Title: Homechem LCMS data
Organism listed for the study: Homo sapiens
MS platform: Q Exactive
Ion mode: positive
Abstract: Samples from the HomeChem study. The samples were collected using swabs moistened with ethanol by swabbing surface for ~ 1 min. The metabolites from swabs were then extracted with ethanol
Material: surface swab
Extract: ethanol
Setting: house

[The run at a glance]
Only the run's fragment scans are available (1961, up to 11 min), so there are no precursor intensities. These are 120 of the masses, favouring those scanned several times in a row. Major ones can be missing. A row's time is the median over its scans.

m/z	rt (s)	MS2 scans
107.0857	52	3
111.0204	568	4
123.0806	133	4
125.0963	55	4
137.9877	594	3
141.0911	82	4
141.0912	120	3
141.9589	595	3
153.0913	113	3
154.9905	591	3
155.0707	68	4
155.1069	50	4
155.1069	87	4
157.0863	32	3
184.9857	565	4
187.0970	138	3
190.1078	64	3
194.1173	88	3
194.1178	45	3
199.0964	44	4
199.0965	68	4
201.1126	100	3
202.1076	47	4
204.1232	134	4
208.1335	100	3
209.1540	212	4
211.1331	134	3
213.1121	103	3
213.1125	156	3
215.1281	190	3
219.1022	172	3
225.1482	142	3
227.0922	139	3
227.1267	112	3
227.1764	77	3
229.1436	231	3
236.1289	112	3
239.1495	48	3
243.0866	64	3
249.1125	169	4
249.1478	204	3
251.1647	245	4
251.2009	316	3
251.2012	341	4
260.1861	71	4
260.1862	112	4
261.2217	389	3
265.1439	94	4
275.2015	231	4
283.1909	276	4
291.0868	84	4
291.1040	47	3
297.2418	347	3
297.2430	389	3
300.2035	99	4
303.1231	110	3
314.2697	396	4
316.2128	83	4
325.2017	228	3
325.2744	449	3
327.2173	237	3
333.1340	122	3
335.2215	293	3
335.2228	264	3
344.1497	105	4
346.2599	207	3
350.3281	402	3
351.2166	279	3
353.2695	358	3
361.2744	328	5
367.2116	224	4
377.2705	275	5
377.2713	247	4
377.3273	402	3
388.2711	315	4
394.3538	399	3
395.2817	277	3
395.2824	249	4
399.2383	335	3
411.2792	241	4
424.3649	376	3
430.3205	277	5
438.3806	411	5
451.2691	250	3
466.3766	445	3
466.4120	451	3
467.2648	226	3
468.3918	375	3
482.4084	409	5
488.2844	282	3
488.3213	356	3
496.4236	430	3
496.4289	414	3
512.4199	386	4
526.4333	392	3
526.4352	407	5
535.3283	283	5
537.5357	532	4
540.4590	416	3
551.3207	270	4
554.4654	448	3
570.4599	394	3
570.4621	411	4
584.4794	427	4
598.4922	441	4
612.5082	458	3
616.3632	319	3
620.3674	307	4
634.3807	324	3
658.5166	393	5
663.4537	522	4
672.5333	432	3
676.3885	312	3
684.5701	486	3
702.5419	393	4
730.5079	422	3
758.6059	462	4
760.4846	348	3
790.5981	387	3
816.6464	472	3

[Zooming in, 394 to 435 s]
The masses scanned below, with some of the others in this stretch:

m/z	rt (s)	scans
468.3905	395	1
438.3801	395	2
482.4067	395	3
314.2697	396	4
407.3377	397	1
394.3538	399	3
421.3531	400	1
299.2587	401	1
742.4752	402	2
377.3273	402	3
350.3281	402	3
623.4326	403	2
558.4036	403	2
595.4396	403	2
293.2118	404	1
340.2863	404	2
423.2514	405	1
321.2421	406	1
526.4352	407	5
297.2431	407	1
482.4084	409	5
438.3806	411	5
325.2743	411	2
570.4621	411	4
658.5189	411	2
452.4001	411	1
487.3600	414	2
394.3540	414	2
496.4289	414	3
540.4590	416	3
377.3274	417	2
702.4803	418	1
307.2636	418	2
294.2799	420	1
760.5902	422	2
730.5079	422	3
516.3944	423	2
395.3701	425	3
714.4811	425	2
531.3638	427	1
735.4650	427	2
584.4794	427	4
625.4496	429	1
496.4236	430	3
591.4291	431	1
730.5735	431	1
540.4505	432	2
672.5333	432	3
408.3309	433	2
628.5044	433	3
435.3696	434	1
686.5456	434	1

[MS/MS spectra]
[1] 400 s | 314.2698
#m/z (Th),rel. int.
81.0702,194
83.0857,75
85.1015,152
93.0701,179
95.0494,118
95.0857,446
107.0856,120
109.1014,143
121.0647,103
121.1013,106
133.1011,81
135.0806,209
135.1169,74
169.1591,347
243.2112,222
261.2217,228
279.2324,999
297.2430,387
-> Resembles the [M+NH4]+ spectrum of Protolichesterinic acid (C=C1C(=O)OC(CCCCCCCCCCCCC)C1C(=O)O, m/z 342.2639); the precursor differs by -CO. So [M+NH4]+ of C18H32O3. Treat the relationship as a lead only.
Peak formulas, by exact mass:
81.0702: C6H9+
83.0857: C6H11+
93.0701: C7H9+
95.0494: C6H7O+
95.0857: C7H11+
107.0856: C8H11+
109.1014: C8H13+
121.0647: C8H9O+
133.1011: C10H13+
135.1169: C10H15+
243.2112: C18H27+
261.2217: C18H29O+ (2 H2O + NH3 lost)
279.2324: C18H31O2+ (H2O + NH3 lost)
297.2430: C18H33O3+ (NH3 lost)

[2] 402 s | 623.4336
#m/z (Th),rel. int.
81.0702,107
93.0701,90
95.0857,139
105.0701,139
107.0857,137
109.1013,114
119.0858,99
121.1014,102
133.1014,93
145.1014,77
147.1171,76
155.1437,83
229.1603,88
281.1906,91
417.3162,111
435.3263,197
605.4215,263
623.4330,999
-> The ion is C39H59O6+. (p = 0.96).
Peak formulas, by exact mass:
81.0702: C6H9+
93.0701: C7H9+
95.0857: C7H11+
105.0701: C8H9+
107.0857: C8H11+
109.1013: C8H13+
119.0858: C9H11+
133.1014: C10H13+
145.1014: C11H13+
147.1171: C11H15+
155.1437: C10H19O+
281.1906: C20H25O+
417.3162: C30H41O+
435.3263: C30H43O2+ (C9H16O4 lost)
605.4215: C39H57O5+ (H2O lost)
623.4330: C39H59O6+ precursor

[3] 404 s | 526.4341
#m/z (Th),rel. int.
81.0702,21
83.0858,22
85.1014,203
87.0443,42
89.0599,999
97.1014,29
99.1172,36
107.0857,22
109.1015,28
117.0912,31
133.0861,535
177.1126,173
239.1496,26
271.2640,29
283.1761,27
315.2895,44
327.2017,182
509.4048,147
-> C27H60NO8+; most likely C27H56O8 as [M+NH4]+. No structure assigned. (p = 0.96). Class: Organooxygen compounds.
Chance of each structure for C27H56O8 [M+NH4]+:
CCCCCCCCCCCCCOCCOCCOCCOCCOCCOCCOCCO, p=0.19
CCCCCCCCCCCC(C)OCCOCCOCCOCCOCCOCCOCCO (in silico), p=0.10
none of these, p=0.71
Peak formulas, by exact mass:
85.1014: C6H13+
87.0443: C4H7O2+
327.2017: C14H31O8+ (C13H29N lost)
509.4048: C27H57O8+ (NH3 lost)

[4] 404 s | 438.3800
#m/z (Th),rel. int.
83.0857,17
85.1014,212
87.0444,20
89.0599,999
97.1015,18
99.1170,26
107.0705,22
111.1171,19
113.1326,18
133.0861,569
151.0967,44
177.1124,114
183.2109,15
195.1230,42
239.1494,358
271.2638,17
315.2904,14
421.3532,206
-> C23H52NO6+; most likely C23H48O6 as [M+NH4]+. No structure assigned. (p = 0.99). Class: Organooxygen compounds.
Peak formulas, by exact mass:
85.1014: C6H13+
151.0967: C6H15O4+
195.1230: C8H19O5+
239.1494: C10H23O6+ (C13H29N lost)
421.3532: C23H49O6+ (NH3 lost)

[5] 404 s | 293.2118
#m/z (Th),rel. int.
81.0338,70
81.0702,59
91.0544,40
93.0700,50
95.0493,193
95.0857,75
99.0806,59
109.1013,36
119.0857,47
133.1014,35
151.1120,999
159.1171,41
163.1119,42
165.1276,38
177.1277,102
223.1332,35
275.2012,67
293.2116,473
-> The ion is C18H29O3+. (p = 1.00).
Peak formulas, by exact mass:
81.0338: C5H5O+
81.0702: C6H9+
93.0700: C7H9+
95.0493: C6H7O+ (C12H22O2 lost)
95.0857: C7H11+ (C11H18O3 lost)
99.0806: C6H11O+ (C12H18O2 lost)
119.0857: C9H11+ (C9H18O3 lost)
151.1120: C10H15O+ (C8H14O2 lost)
159.1171: C12H15+ (C6H14O3 lost)
163.1119: C11H15O+ (C7H14O2 lost)
177.1277: C12H17O+ (C6H12O2 lost)
275.2012: C18H27O2+ (H2O lost)
293.2116: C18H29O3+ precursor

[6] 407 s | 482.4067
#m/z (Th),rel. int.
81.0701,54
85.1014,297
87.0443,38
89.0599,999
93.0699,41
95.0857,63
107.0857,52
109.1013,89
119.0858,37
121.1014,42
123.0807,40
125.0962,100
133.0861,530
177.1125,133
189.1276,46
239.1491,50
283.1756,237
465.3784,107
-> C25H56NO7+; most likely C25H52O7 as [M+NH4]+. No structure assigned. (p = 0.95). Class: Organooxygen compounds.
Peak formulas, by exact mass:
81.0701: C6H9+
85.1014: C6H13+
93.0699: C7H9+
95.0857: C7H11+
107.0857: C8H11+
109.1013: C8H13+
189.1276: C13H17O+
239.1491: C10H23O6+
283.1756: C12H27O7+ (C13H29N lost)
465.3784: C25H53O7+ (NH3 lost)

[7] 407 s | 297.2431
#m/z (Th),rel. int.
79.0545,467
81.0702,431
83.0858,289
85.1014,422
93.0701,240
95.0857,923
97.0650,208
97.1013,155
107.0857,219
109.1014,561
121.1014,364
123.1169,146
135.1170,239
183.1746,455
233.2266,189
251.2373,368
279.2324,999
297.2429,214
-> The ion is C18H33O3+. (p = 1.00).
Peak formulas, by exact mass:
79.0545: C6H7+
81.0702: C6H9+
83.0858: C6H11+
85.1014: C6H13+
93.0701: C7H9+
95.0857: C7H11+
97.0650: C6H9O+
97.1013: C7H13+
107.0857: C8H11+ (C10H22O3 lost)
109.1014: C8H13+ (C10H20O3 lost)
123.1169: C9H15+ (C9H18O3 lost)
135.1170: C10H15+ (C8H18O3 lost)
183.1746: C12H23O+ (C6H10O2 lost)
233.2266: C17H29+ (CH2O2 + H2O lost)
251.2373: C17H31O+ (CH2O2 lost)
279.2324: C18H31O2+ (H2O lost)
297.2429: C18H33O3+ precursor

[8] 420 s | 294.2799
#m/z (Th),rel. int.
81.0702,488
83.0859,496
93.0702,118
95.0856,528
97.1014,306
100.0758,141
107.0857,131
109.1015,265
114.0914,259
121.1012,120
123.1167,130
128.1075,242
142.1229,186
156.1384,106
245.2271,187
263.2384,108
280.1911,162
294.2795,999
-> A weak lead: FA 18:2 amide of methylamine, C19H35NO, [M+H]+. (p = 0.69).
Peak formulas, by exact mass:
81.0702: C6H9+
83.0859: C6H11+
93.0702: C7H9+
95.0856: C7H11+ (C12H25NO lost)
97.1014: C7H13+ (C12H23NO lost)
100.0758: C5H10NO+ (C14H26 lost)
107.0857: C8H11+ (C11H25NO lost)
109.1015: C8H13+ (C11H23NO lost)
114.0914: C6H12NO+ (C13H24 lost)
123.1167: C9H15+ (C10H21NO lost)
128.1075: C7H14NO+ (C12H22 lost)
142.1229: C8H16NO+ (C11H20 lost)
156.1384: C9H18NO+ (C10H18 lost)
245.2271: C18H29+
263.2384: C18H31O+ (CH5N lost)
294.2795: C19H36NO+ precursor

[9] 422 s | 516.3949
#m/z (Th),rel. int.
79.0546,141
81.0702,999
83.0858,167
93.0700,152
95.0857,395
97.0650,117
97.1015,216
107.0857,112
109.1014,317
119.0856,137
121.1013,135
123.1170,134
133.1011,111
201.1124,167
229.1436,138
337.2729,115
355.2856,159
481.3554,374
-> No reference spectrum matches. Formula: undetermined. Small ions: 133.1011 C10H13+, 123.1170 C9H15+, 119.0856 C9H11+, 109.1014 C8H13+, 107.0857 C8H11+, 97.1015 C7H13+, 97.0650 C6H9O+, 95.0857 C7H11+, 93.0700 C7H9+, 83.0858 C6H11+, 81.0702 C6H9+, 79.0546 C6H7+.

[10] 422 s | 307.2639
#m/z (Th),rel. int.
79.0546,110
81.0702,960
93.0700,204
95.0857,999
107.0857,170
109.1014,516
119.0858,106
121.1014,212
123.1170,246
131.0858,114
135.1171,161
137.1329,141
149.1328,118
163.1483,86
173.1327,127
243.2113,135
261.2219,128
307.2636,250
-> C20H35O2+; most likely C20H34O2 as [M+H]+. No structure assigned. (p = 0.97).
Peak formulas, by exact mass:
79.0546: C6H7+
81.0702: C6H9+
93.0700: C7H9+
95.0857: C7H11+
107.0857: C8H11+
109.1014: C8H13+ (C12H22O2 lost)
119.0858: C9H11+ (C11H24O2 lost)
123.1170: C9H15+ (C11H20O2 lost)
131.0858: C10H11+
135.1171: C10H15+ (C10H20O2 lost)
137.1329: C10H17+ (C10H18O2 lost)
149.1328: C11H17+ (C9H18O2 lost)
163.1483: C12H19+ (C8H16O2 lost)
243.2113: C18H27+
261.2219: C18H29O+ (C2H6O lost)
307.2636: C20H35O2+ precursor

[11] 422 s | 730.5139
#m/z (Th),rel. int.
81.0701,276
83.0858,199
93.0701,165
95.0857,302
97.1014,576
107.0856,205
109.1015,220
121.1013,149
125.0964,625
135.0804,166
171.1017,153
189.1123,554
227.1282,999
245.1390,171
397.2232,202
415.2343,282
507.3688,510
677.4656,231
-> Tentative composition C39H72NO11+.
Peak formulas, by exact mass:
81.0701: C6H9+
83.0858: C6H11+
93.0701: C7H9+
95.0857: C7H11+
97.1014: C7H13+
107.0856: C8H11+
109.1015: C8H13+
171.1017: C9H15O3+
189.1123: C9H17O4+
227.1282: C12H19O4+
245.1390: C12H21O5+
397.2232: C21H33O7+
415.2343: C21H35O8+
507.3688: C30H51O6+
677.4656: C39H65O9+ (2 H2O + NH3 lost)

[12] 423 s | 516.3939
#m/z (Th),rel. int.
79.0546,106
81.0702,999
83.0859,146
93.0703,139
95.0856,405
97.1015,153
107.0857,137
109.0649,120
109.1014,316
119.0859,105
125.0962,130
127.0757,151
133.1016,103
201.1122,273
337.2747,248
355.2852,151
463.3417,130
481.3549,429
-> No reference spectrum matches. Formula candidates: C27H55N3O4P+, score 0.09. Losses from the precursor: H2O + NH3 to 481.3549. Small ions: 133.1016 C10H13+, 127.0757 C7H11O2+, 119.0859 C9H11+, 109.1014 C8H13+, 109.0649 C7H9O+, 107.0857 C8H11+, 97.1015 C7H13+, 95.0856 C7H11+, 93.0703 C7H9+, 83.0859 C6H11+, 81.0702 C6H9+, 79.0546 C6H7+.

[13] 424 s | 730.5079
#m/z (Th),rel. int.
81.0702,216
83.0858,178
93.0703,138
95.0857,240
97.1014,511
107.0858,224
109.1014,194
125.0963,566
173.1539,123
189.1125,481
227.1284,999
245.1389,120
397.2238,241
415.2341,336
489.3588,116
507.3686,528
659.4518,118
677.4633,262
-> Tentative composition C39H72NO11+.
Peak formulas, by exact mass:
81.0702: C6H9+
83.0858: C6H11+
93.0703: C7H9+
95.0857: C7H11+
97.1014: C7H13+
107.0858: C8H11+
109.1014: C8H13+
173.1539: C10H21O2+
189.1125: C9H17O4+
227.1284: C12H19O4+
245.1389: C12H21O5+
397.2238: C21H33O7+
415.2341: C21H35O8+
507.3686: C30H51O6+
659.4518: C39H63O8+
677.4633: C39H65O9+ (2 H2O + NH3 lost)

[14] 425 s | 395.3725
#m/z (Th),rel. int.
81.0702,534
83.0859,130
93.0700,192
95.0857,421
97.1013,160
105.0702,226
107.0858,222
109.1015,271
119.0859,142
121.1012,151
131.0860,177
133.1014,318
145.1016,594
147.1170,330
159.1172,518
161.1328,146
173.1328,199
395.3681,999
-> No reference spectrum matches. Formula: undetermined. Small ions: 173.1328 C13H17+, 161.1328 C12H17+, 159.1172 C12H15+, 147.1170 C11H15+, 145.1016 C11H13+, 133.1014 C10H13+, 131.0860 C10H11+, 119.0859 C9H11+, 109.1015 C8H13+, 107.0858 C8H11+, 105.0702 C8H9+, 97.1013 C7H13+, 95.0857 C7H11+, 93.0700 C7H9+, 83.0859 C6H11+, 81.0702 C6H9+.

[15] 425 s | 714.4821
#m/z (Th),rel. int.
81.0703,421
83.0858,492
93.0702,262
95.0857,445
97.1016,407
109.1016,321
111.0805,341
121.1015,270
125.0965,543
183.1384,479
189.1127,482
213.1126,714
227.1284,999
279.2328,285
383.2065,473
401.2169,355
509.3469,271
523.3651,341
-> Tentative composition C38H68NO11+. (p = 0.55).
Peak formulas, by exact mass:
81.0703: C6H9+
83.0858: C6H11+
93.0702: C7H9+
95.0857: C7H11+
97.1016: C7H13+
109.1016: C8H13+
111.0805: C7H11O+
183.1384: C11H19O2+
189.1127: C9H17O4+
213.1126: C11H17O4+
227.1284: C12H19O4+
279.2328: C18H31O2+
383.2065: C20H31O7+
401.2169: C20H33O8+
509.3469: C29H49O7+
523.3651: C30H51O7+ (C8H17NO4 lost)

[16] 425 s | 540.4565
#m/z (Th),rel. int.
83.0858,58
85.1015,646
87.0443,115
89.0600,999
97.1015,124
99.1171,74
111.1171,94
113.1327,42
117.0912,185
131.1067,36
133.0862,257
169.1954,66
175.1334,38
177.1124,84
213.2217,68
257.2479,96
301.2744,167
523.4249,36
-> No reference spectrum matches. Formula: undetermined. Small ions: 169.1954 C12H25+, 133.0862 C6H13O3+, 117.0912 C6H13O2+, 111.1171 C8H15+, 99.1171 C7H15+, 97.1015 C7H13+, 89.0600 C4H9O2+, 87.0443 C4H7O2+, 85.1015 C6H13+, 83.0858 C6H11+. Commonly read as 133.0862 (polyethylene glycol unit), 89.0600 (polyethylene glycol unit), though other structures fit.

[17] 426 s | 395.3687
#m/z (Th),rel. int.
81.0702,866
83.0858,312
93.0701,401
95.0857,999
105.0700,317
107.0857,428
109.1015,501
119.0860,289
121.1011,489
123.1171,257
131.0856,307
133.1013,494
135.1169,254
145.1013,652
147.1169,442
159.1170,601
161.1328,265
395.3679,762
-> C29H47+; most likely C29H50O2 as [M+H-2H2O]+. No structure assigned. (p = 0.83).
Peak formulas, by exact mass:
81.0702: C6H9+
83.0858: C6H11+
93.0701: C7H9+
95.0857: C7H11+
105.0700: C8H9+
107.0857: C8H11+
109.1015: C8H13+
119.0860: C9H11+
123.1171: C9H15+
131.0856: C10H11+
133.1013: C10H13+
135.1169: C10H15+
145.1013: C11H13+
147.1169: C11H15+
159.1170: C12H15+
161.1328: C12H17+
395.3679: C29H47+ precursor

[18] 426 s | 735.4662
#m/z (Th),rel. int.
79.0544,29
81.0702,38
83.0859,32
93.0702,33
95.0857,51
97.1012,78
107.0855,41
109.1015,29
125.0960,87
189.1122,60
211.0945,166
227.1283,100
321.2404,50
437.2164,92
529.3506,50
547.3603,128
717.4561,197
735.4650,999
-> Tentative composition C39H68NaO11+.
Peak formulas, by exact mass:
79.0544: C6H7+
81.0702: C6H9+
83.0859: C6H11+
93.0702: C7H9+
95.0857: C7H11+
97.1012: C7H13+
107.0855: C8H11+
109.1015: C8H13+
189.1122: C9H17O4+
211.0945: C9H16NaO4+
227.1283: C12H19O4+
321.2404: C18H34NaO3+
529.3506: C30H50NaO6+
547.3603: C30H52NaO7+ (C9H16O4 lost)
717.4561: C39H66NaO10+ (H2O lost)
735.4650: C39H68NaO11+ precursor

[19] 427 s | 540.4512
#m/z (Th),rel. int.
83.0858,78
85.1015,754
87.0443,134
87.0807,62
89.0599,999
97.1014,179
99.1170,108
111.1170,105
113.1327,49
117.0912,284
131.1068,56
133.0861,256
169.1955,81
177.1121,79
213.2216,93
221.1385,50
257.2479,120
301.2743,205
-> [M+NH4]+ of C28H58O8; a weak lead is CCCCCCCCCCCCCCOCCOCCOCCOCCOCCOCCOCCO or something close to it. (p = 0.52).
Chance of each structure for C28H58O8 [M+NH4]+:
CCCCCCCCCCCCCCOCCOCCOCCOCCOCCOCCOCCO, p=0.16
CCCCCCCCCCCCOCC(C)OCC(C)OCCOCCOCCOCCOCCO, p=0.06
none of these, p=0.78
Peak formulas, by exact mass:
83.0858: C6H11+
85.1015: C6H13+
87.0443: C4H7O2+
87.0807: C5H11O+
97.1014: C7H13+
99.1170: C7H15+
111.1170: C8H15+
113.1327: C8H17+
117.0912: C6H13O2+
131.1068: C7H15O2+
169.1955: C12H25+
213.2216: C14H29O+
257.2479: C16H33O2+

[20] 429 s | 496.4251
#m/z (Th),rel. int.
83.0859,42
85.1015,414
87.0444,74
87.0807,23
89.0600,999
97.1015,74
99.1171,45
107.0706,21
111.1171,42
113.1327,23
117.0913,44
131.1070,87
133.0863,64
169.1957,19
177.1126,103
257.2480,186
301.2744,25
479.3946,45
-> [M+NH4]+ of C26H54O7; a weak lead is 3,6,9,12,15,18-Hexaoxadotriacontan-1-ol, CCCCCCCCCCCCCCOCCOCCOCCOCCOCCOCCO or something close to it. (p = 0.53).
Chance of each structure for C26H54O7 [M+NH4]+:
3,6,9,12,15,18-Hexaoxadotriacontan-1-ol, CCCCCCCCCCCCCCOCCOCCOCCOCCOCCOCCO, p=0.29
CCCCCCCCCCCCOCCOCCOCCOCCOCC(C)OCC(C)O (in silico), p=0.04
none of these, p=0.67
Peak formulas, by exact mass:
83.0859: C6H11+
85.1015: C6H13+
87.0444: C4H7O2+
97.1015: C7H13+
99.1171: C7H15+
111.1171: C8H15+
117.0913: C6H13O2+
131.1070: C7H15O2+
257.2480: C16H33O2+
479.3946: C26H55O7+ (NH3 lost)

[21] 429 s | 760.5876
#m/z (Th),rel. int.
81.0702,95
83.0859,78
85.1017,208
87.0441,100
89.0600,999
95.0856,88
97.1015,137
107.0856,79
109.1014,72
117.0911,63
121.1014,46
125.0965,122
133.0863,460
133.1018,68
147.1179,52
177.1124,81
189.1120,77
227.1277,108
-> C42H83NO8P+; most likely C42H79O8P as [M+NH4]+. No structure assigned. This scan alone may not settle the call. (p = 0.75).
Chance of each structure for C42H79O8P [M+NH4]+:
CCCCCCCCC=CCCCCCCCC(=O)OCC(COP(=O)(O)OCCC)OC(=O)CCCCCCCC=CCCCCCCCC, p=0.11
CCCCCCCCCC=CCCCCCCCC(=O)OCC(COP(=O)(O)OC)OC(=O)CCCCCCCC=CCCCCCCCCC, p=0.06
none of these, p=0.83
Peak formulas, by exact mass:
81.0702: C6H9+
83.0859: C6H11+
85.1017: C6H13+
87.0441: C4H7O2+
95.0856: C7H11+
97.1015: C7H13+
107.0856: C8H11+
109.1014: C8H13+
117.0911: C6H13O2+
133.1018: C10H13+
147.1179: C11H15+
189.1120: C9H17O4+
227.1277: C12H19O4+

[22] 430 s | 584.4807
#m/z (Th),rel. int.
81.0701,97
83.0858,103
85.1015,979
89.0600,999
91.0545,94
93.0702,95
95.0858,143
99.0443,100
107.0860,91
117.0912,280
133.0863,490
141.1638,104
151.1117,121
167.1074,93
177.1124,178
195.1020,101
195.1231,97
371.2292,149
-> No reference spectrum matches. Formula: undetermined. Small ions: 167.1074 C10H15O2+, 141.1638 C10H21+, 133.0863 C6H13O3+, 117.0912 C6H13O2+, 107.0860 C8H11+, 99.0443 C5H7O2+, 95.0858 C7H11+, 93.0702 C7H9+, 91.0545 C7H7+, 89.0600 C4H9O2+, 85.1015 C6H13+, 83.0858 C6H11+, 81.0701 C6H9+. Commonly read as 133.0863 (polyethylene glycol unit), 89.0600 (polyethylene glycol unit), though other structures fit.

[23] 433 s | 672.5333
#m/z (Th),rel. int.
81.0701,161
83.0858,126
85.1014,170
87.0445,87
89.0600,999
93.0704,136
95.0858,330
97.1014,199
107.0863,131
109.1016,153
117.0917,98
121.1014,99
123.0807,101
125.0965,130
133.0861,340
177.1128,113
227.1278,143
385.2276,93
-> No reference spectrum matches. Formula: undetermined. Small ions: 133.0861 C6H13O3+, 117.0917 C6H13O2+, 109.1016 C8H13+, 107.0863 C8H11+, 97.1014 C7H13+, 95.0858 C7H11+, 93.0704 C7H9+, 89.0600 C4H9O2+, 87.0445 C4H7O2+, 85.1014 C6H13+, 83.0858 C6H11+, 81.0701 C6H9+. Commonly read as 133.0861 (polyethylene glycol unit), 89.0600 (polyethylene glycol unit), though other structures fit.

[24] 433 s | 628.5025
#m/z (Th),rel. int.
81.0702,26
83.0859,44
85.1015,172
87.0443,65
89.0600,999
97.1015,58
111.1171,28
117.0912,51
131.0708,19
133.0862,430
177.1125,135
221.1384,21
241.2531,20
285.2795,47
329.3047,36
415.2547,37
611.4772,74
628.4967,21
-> [M+NH4]+ of C32H66O10; a weak lead is CCCCCCCCCCCCCCOCCOCCOCCOCCOCCOCCOCCOCCOCCO or something close to it. (p = 0.52).
Peak formulas, by exact mass:
83.0859: C6H11+
85.1015: C6H13+
87.0443: C4H7O2+
89.0600: C4H9O2+
97.1015: C7H13+
117.0912: C6H13O2+
133.0862: C6H13O3+
177.1125: C8H17O4+
285.2795: C18H37O2+
628.4967: C32H70NO10+ precursor

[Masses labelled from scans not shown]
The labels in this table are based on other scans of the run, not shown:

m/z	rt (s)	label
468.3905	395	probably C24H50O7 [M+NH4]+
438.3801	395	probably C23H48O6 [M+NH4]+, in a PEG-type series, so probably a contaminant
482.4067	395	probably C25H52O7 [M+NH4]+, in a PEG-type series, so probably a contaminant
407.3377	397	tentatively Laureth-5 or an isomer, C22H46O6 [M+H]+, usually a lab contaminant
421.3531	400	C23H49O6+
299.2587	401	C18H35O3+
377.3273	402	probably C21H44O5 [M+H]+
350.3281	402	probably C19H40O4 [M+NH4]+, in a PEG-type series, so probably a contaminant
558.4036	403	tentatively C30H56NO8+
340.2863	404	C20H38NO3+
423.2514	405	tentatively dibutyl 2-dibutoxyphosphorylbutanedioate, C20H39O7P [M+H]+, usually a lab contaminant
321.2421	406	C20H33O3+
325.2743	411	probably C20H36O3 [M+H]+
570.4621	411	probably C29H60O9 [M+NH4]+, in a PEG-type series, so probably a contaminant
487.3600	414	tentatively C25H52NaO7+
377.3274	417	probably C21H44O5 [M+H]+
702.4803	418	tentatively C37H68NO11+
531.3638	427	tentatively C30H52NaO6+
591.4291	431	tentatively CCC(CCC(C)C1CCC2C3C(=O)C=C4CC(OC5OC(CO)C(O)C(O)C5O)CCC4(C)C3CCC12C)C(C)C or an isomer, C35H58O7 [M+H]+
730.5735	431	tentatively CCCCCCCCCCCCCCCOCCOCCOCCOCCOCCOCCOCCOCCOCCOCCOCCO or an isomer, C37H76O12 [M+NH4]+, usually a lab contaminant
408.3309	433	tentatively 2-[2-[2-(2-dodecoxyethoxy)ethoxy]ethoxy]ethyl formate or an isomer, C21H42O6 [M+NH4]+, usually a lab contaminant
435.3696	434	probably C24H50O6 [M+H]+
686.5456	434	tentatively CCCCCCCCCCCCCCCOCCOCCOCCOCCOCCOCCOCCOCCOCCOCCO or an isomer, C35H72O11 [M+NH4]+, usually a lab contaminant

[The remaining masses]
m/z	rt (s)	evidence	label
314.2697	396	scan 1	probably C18H32O3 [M+NH4]+
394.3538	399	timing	probably [M+NH4]+ of the molecule that gives 377.3273 (C21H44O5)
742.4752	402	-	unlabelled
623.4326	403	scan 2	C39H59O6+
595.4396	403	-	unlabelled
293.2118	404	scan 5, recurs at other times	C18H29O3+ (perhaps background, or a peak's tail)
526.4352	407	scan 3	probably C27H56O8 [M+NH4]+, in a PEG-type series, so probably a contaminant
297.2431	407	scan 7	C18H33O3+
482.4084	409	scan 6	probably C25H52O7 [M+NH4]+, in a PEG-type series, so probably a contaminant
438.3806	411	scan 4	probably C23H48O6 [M+NH4]+, in a PEG-type series, so probably a contaminant
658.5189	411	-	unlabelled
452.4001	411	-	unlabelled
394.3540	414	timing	probably [M+NH4]+ of the molecule that gives 377.3274 (C21H44O5)
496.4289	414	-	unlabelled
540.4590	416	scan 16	unlabelled
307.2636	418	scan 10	probably C20H34O2 [M+H]+
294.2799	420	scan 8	tentatively FA 18:2 amide of methylamine, C19H35NO [M+H]+
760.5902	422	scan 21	probably C42H79O8P [M+NH4]+
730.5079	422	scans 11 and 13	tentatively C39H72NO11+
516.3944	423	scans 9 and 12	unlabelled
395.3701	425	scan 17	probably C29H50O2 [M+H-2H2O]+
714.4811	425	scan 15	tentatively C38H68NO11+
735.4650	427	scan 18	tentatively C39H68NaO11+
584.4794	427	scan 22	unlabelled
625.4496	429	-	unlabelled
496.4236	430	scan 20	tentatively 3,6,9,12,15,18-Hexaoxadotriacontan-1-ol or an isomer, C26H54O7 [M+NH4]+, usually a lab contaminant
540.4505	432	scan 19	tentatively CCCCCCCCCCCCCCOCCOCCOCCOCCOCCOCCOCCO or an isomer, C28H58O8 [M+NH4]+, usually a lab contaminant
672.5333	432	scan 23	unlabelled
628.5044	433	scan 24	tentatively CCCCCCCCCCCCCCOCCOCCOCCOCCOCCOCCOCCOCCOCCO or an isomer, C32H66O10 [M+NH4]+, usually a lab contaminant

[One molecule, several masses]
- At 402 s, 2 masses probably come from one molecule, C21H44O5: 377.3273 [M+H]+ and 394.3538 [M+NH4]+.
- At 417 s, 2 masses probably come from one molecule, C21H44O5: 377.3274 [M+H]+ and 394.3540 [M+NH4]+.